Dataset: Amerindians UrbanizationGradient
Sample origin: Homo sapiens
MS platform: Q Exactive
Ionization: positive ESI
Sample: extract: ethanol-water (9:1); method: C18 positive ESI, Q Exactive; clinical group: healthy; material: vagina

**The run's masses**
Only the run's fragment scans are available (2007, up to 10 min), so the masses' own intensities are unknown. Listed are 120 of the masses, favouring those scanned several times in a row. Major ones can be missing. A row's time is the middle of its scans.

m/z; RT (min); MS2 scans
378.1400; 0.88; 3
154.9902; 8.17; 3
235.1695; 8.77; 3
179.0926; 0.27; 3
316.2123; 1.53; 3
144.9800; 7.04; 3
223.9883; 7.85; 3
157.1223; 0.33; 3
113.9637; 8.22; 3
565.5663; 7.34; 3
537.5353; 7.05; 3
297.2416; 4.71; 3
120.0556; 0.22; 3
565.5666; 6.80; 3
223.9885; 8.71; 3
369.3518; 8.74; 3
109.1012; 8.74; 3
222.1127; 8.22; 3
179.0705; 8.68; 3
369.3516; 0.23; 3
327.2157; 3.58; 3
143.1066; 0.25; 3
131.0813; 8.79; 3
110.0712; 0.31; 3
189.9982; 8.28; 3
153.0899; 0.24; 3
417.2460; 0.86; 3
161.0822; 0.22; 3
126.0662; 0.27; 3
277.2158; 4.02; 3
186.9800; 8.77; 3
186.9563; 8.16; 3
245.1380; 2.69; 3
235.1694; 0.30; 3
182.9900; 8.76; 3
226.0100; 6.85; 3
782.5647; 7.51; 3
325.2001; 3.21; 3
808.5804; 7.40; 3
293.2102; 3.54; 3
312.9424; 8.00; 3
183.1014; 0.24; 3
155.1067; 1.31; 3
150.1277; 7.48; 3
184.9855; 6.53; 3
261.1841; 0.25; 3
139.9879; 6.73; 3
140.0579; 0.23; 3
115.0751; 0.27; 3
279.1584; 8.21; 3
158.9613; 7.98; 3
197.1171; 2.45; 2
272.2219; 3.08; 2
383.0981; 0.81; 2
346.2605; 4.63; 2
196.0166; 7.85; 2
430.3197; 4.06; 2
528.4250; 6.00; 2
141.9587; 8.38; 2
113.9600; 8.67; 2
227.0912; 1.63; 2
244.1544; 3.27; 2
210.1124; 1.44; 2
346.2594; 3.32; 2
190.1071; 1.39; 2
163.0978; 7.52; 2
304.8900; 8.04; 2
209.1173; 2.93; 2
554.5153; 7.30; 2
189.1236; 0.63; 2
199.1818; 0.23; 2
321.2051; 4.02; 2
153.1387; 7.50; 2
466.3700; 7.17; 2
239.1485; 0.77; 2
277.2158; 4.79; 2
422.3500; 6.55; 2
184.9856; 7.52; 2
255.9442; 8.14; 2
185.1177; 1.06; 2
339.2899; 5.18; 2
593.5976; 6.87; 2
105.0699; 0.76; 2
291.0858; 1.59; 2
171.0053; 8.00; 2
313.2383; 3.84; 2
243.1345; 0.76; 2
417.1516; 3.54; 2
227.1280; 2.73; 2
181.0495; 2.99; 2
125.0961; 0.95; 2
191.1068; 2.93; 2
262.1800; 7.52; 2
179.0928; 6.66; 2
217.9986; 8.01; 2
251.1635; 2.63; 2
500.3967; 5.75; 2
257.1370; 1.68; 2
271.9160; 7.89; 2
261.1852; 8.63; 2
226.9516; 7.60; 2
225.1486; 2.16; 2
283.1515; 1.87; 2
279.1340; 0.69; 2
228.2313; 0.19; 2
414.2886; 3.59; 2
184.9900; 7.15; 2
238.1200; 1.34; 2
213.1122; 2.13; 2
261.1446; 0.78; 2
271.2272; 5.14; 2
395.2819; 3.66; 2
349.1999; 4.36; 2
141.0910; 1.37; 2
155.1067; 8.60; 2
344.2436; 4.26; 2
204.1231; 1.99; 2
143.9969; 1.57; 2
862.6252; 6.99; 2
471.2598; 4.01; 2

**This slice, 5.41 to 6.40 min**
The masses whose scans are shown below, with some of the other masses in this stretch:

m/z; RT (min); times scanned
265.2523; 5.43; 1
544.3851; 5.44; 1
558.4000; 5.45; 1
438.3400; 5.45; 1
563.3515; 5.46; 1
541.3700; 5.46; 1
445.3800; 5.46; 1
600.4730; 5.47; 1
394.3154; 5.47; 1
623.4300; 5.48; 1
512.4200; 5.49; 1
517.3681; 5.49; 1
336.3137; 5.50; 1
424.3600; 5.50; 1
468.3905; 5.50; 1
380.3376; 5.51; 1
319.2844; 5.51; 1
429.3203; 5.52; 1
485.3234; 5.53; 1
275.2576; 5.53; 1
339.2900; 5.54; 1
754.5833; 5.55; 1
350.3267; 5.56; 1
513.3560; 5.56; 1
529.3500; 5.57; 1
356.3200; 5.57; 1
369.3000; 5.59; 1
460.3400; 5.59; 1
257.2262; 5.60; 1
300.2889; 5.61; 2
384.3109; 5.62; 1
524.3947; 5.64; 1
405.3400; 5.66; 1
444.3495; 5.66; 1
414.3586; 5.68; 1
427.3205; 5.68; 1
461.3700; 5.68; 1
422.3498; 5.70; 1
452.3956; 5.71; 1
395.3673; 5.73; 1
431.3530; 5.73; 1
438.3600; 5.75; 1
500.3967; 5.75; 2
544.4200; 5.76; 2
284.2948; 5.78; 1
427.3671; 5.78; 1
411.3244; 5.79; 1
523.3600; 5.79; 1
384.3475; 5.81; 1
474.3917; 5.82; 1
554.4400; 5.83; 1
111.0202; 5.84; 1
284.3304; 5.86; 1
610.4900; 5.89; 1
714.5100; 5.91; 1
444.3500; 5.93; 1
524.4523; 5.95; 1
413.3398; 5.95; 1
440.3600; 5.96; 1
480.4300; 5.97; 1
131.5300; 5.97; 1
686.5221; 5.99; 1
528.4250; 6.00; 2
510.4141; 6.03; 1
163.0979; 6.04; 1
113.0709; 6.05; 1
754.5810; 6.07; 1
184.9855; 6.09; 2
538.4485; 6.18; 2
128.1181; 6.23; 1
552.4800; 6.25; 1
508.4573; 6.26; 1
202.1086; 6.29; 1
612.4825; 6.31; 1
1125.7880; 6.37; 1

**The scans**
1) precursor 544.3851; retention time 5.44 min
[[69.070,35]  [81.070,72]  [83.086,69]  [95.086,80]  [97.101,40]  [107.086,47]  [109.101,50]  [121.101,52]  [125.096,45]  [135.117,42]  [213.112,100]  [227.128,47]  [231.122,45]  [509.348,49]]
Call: Mass differences fit H2O + NH3 to 509.348. Low-mass fragments fit 109.101 C8H13+, 107.086 C8H11+, 95.086 C7H11+, 83.086 C6H11+, 81.070 C6H9+. Candidate ion formulas, none certain: C29H54NO8+, score 0.73. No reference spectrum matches.

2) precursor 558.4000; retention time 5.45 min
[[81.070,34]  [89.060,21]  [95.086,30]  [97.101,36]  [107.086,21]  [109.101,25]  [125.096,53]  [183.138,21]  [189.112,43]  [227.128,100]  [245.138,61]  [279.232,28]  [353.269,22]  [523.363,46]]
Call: Mass differences fit H2O + NH3 to 523.363. Tentative composition C30H56NO8+.

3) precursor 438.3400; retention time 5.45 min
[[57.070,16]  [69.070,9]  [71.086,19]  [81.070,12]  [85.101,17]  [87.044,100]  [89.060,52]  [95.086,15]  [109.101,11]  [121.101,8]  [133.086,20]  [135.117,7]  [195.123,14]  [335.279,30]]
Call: Tentative composition C22H48NO7+. This scan alone may not settle the call.
Ranked candidates for C22H44O7 [M+NH4]+:
- 0.17 3,6,9,12,15-Pentaoxaheptacosanoicacid, CCCCCCCCCCCCOCCOCCOCCOCCOCC(=O)O
- 0.83 not listed

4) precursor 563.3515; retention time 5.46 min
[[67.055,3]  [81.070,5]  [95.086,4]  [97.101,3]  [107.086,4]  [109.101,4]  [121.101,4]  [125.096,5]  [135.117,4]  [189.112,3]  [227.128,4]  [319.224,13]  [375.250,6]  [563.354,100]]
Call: Low-mass fragments fit 125.096 C8H13O+, 109.101 C8H13+, 107.086 C8H11+, 95.086 C7H11+, 81.070 C6H9+. No formula scored well. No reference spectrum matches.

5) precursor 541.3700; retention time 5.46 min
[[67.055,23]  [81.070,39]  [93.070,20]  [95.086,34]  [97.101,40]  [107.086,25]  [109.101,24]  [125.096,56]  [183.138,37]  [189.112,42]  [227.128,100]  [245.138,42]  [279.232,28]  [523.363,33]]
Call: Tentative composition C30H53O8+.

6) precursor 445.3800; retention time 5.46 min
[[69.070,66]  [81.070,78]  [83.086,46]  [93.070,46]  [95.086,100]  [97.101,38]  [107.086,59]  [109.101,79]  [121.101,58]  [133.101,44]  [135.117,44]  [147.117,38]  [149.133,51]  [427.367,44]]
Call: Low-mass fragments fit 109.101 C8H13+, 107.086 C8H11+, 95.086 C7H11+, 81.070 C6H9+, 69.070 C5H9+. Candidate ion formulas, none certain: C28H49N2O2+, score 0.89. Top candidate: [M+H]+ of C28H48N2O2. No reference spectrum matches.

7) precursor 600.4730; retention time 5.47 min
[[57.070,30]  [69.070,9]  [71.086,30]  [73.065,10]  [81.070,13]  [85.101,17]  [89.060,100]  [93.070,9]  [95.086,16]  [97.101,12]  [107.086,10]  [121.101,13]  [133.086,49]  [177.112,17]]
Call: Low-mass fragments fit 95.086 C7H11+, 89.060 C4H9O2+, 85.101 C6H13+, 71.086 C5H11+, 57.070 C4H9+. No formula scored well. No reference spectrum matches.

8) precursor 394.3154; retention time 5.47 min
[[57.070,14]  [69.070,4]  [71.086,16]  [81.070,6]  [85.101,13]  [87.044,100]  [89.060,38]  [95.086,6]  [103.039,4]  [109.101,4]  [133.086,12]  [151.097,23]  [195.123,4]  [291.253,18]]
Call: Tentative composition C20H44NO6+.
Ranked candidates for C20H40O6 [M+NH4]+:
- 0.27 methyl 3-[2-[2-(2-decoxyethoxy)ethoxy]ethoxy]propanoate, CCCCCCCCCCOCCOCCOCCOCCC(=O)OC
- 0.03 4-[2-[2-(2-decoxyethoxy)ethoxy]ethoxy]butanoic acid, CCCCCCCCCCOCCOCCOCCOCCCC(=O)O
- 0.70 not listed

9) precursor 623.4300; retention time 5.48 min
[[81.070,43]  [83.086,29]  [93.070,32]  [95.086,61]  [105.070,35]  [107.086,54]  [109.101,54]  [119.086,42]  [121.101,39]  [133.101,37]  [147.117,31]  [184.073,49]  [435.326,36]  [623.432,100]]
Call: Low-mass fragments fit 119.086 C9H11+, 109.101 C8H13+, 107.086 C8H11+, 95.086 C7H11+, 81.070 C6H9+. Candidate ion formulas, none certain: C39H59O6+, score 0.81. Top candidate: [M+H]+ of C39H58O6. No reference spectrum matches.

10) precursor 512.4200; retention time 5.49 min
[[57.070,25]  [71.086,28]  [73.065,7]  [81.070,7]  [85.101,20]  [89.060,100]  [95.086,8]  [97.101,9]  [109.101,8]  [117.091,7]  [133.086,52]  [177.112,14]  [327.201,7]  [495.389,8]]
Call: Low-mass fragments fit 97.101 C7H13+, 89.060 C4H9O2+, 85.101 C6H13+, 71.086 C5H11+, 57.070 C4H9+. No formula scored well. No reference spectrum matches.

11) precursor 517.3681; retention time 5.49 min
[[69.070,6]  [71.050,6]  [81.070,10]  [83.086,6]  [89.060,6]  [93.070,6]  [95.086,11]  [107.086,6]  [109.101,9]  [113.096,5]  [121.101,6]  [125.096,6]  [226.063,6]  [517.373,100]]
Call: Likely formula C26H54O8 ([M+Na]+, ion C26H54NaO8+). Another ion of the same compound would help confirm this.

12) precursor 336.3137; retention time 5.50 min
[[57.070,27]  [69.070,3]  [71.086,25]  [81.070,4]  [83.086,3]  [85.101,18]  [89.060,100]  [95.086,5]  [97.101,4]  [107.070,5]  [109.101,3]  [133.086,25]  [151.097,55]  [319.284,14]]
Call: Low-mass fragments fit 107.070 C4H11O3+, 89.060 C4H9O2+, 85.101 C6H13+, 71.086 C5H11+, 57.070 C4H9+. No formula scored well. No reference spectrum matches.

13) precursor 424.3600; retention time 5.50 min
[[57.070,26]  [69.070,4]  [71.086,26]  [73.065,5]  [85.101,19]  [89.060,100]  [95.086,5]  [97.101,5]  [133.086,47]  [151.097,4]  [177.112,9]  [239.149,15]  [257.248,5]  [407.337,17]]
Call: Tentatively Laureth-5, CCCCCCCCCCCCOCCOCCOCCOCCOCCO or a related isomer (C22H46O6, [M+NH4]+). Class: Organooxygen compounds.

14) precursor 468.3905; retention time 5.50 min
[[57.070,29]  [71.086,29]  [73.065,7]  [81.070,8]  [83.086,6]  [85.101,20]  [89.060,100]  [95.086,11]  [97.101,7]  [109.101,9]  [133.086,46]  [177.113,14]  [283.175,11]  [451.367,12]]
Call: Tentatively Hexaethylene glycol monododecyl ether, CCCCCCCCCCCCOCCOCCOCCOCCOCCOCCO or a related isomer (C24H50O7, [M+NH4]+). Class: Organooxygen compounds.

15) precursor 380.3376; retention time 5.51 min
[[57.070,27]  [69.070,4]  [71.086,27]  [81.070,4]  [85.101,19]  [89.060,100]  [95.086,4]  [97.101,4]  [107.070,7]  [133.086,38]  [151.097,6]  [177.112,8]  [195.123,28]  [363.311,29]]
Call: Mass differences fit NH3 to 363.311. Likely 3,6,9,12-Tetraoxatetracosan-1-ol, CCCCCCCCCCCCOCCOCCOCCOCCO or a close isomer (C20H42O5, [M+NH4]+). Class: Organooxygen compounds.

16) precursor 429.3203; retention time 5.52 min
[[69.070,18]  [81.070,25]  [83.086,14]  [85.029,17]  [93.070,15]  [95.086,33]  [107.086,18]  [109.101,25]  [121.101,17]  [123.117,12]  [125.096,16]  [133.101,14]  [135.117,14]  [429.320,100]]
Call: Tentative composition C22H46NaO6+. This scan alone may not settle the call.

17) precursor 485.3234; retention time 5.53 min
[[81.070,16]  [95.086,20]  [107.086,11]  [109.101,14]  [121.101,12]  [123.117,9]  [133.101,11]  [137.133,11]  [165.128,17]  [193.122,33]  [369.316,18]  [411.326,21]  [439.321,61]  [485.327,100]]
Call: The ion is C30H45O5+. This scan alone may not settle the call.

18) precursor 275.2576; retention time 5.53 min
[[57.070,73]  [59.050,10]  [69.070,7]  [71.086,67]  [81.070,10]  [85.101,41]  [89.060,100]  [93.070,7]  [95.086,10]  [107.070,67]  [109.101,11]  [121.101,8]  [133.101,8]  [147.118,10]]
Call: Likely 2-(2-dodecoxyethoxy)ethanol, CCCCCCCCCCCCOCCOCCO or a close isomer (C16H34O3, [M+H]+).

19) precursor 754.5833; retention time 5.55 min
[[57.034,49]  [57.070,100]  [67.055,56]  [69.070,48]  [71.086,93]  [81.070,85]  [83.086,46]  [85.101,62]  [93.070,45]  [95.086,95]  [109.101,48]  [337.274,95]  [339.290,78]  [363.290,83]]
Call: Low-mass fragments fit 95.086 C7H11+, 85.101 C6H13+, 81.070 C6H9+, 71.086 C5H11+, 57.070 C4H9+. Candidate ion formulas, none certain: C43H80NO9+, score 0.85. Top candidate: [M+H]+ of C43H79NO9. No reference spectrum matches.

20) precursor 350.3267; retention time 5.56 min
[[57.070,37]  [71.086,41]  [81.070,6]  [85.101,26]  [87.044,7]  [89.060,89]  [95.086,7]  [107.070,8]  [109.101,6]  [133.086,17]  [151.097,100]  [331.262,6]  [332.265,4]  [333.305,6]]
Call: Tentatively 2-[2-(2-tridecoxyethoxy)ethoxy]ethanol, CCCCCCCCCCCCCOCCOCCOCCO or a related isomer (C19H40O4, [M+NH4]+). Class: Organooxygen compounds.

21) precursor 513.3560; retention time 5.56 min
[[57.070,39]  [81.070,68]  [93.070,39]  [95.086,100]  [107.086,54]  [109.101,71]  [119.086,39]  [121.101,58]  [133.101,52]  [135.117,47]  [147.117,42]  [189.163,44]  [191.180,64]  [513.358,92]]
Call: Tentative composition C30H50NaO5+. Another ion of the same compound would help confirm this.

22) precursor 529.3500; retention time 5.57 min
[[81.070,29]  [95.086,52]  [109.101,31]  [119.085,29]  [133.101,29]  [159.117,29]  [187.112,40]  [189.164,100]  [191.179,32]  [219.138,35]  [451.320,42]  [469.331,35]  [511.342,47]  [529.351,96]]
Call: Mass differences fit H2O to 511.342, C2H4O2 to 469.331. Likely formula C30H50O6 ([M+Na]+, ion C30H50NaO6+). This scan alone may not settle the call.

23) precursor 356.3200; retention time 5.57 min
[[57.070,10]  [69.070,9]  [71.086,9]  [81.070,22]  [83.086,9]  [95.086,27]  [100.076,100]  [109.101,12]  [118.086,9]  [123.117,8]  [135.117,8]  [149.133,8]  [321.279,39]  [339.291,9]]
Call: Low-mass fragments fit 109.101 C8H13+, 95.086 C7H11+, 83.086 C6H11+, 81.070 C6H9+, 57.070 C4H9+. No formula scored well. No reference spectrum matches.

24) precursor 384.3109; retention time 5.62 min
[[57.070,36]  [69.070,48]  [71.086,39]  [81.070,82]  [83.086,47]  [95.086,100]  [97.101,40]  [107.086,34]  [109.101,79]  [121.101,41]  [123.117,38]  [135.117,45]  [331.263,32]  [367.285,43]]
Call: The ion is C22H42NO4+.

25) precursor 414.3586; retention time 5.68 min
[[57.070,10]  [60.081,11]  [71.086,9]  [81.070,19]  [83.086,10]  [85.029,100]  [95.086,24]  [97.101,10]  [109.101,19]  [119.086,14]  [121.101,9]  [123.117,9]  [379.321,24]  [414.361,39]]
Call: Fragments are those of a acylcarnitine. Mass fits CAR 17:0, C24H47NO4, as [M+H]+. Branching and the place of the chain on the backbone are not determined.

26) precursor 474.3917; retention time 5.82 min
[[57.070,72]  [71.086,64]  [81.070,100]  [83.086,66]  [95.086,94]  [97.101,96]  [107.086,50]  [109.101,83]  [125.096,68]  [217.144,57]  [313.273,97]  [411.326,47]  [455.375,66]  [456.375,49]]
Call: The ion is C30H52NO3+.

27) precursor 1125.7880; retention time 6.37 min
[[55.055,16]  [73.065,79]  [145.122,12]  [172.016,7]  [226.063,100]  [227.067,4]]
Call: Low-mass fragments fit 73.065 C4H9O+, 55.055 C4H7+. No formula scored well. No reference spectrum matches.

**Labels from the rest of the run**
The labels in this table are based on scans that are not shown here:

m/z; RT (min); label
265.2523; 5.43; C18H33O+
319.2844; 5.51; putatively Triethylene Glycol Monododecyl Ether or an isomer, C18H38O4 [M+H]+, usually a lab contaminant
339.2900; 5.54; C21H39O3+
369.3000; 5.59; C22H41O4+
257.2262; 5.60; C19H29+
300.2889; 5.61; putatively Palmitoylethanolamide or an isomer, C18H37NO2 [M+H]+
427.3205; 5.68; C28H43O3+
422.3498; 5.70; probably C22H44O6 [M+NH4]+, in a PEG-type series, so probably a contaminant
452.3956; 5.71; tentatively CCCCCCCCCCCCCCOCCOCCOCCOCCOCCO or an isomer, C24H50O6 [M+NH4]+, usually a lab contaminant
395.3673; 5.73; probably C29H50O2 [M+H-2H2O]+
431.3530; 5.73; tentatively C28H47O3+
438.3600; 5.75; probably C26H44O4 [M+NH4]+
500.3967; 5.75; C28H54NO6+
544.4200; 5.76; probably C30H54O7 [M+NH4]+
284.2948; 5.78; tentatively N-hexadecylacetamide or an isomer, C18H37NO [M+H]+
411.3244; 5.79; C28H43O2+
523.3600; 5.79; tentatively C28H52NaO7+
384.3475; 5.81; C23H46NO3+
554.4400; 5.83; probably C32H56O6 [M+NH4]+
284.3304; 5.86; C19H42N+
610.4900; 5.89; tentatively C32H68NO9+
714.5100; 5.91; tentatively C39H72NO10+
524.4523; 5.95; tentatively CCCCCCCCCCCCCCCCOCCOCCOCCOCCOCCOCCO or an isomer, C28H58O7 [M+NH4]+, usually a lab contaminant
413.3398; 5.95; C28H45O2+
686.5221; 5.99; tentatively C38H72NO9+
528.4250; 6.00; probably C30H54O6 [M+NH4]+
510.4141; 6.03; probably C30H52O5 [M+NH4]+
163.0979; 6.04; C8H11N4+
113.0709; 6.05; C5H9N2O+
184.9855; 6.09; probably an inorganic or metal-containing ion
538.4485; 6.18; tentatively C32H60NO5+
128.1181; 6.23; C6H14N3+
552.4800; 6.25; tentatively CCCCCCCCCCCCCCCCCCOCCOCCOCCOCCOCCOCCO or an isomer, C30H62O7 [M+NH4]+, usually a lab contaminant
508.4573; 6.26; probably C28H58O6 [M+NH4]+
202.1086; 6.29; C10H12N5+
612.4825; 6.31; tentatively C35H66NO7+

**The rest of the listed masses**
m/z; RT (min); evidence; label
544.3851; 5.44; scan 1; no label
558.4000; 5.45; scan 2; tentatively C30H56NO8+
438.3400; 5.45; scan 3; tentatively C22H48NO7+
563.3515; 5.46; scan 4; no label
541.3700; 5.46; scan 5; tentatively C30H53O8+
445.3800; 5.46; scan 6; no label
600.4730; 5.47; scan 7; no label
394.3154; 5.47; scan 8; tentatively C20H44NO6+
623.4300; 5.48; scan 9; no label
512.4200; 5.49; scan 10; no label
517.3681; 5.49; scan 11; probably C26H54O8 [M+Na]+
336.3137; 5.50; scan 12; no label
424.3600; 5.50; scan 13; tentatively Laureth-5 or an isomer, C22H46O6 [M+NH4]+, usually a lab contaminant
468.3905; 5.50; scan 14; tentatively Hexaethylene glycol monododecyl ether or an isomer, C24H50O7 [M+NH4]+, usually a lab contaminant
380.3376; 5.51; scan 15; likely 3,6,9,12-Tetraoxatetracosan-1-ol or an isomer, C20H42O5 [M+NH4]+, usually a lab contaminant
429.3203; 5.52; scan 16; tentatively C22H46NaO6+
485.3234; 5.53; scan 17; probably C30H45O5+
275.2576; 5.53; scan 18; likely 2-(2-dodecoxyethoxy)ethanol or an isomer, C16H34O3 [M+H]+, usually a lab contaminant
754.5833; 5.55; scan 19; no label
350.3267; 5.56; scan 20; tentatively 2-[2-(2-tridecoxyethoxy)ethoxy]ethanol or an isomer, C19H40O4 [M+NH4]+, usually a lab contaminant
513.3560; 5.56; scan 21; tentatively C30H50NaO5+
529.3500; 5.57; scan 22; probably C30H50O6 [M+Na]+
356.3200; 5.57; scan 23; no label
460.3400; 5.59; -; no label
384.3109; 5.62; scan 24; C22H42NO4+
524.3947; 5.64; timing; probably [M+NH4]+ of the molecule that gives 529.3500 (C30H50O6)
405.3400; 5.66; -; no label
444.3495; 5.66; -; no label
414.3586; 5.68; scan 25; CAR 17:0, C24H47NO4 [M+H]+
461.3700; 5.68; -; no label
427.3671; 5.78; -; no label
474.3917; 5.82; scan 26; C30H52NO3+
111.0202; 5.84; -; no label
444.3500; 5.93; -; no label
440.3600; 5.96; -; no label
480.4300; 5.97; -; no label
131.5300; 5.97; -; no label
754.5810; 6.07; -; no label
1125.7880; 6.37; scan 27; no label

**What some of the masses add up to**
- At 5.57 min, 2 masses probably come from one molecule, C30H50O6: 529.3500 [M+Na]+ and 524.3947 [M+NH4]+.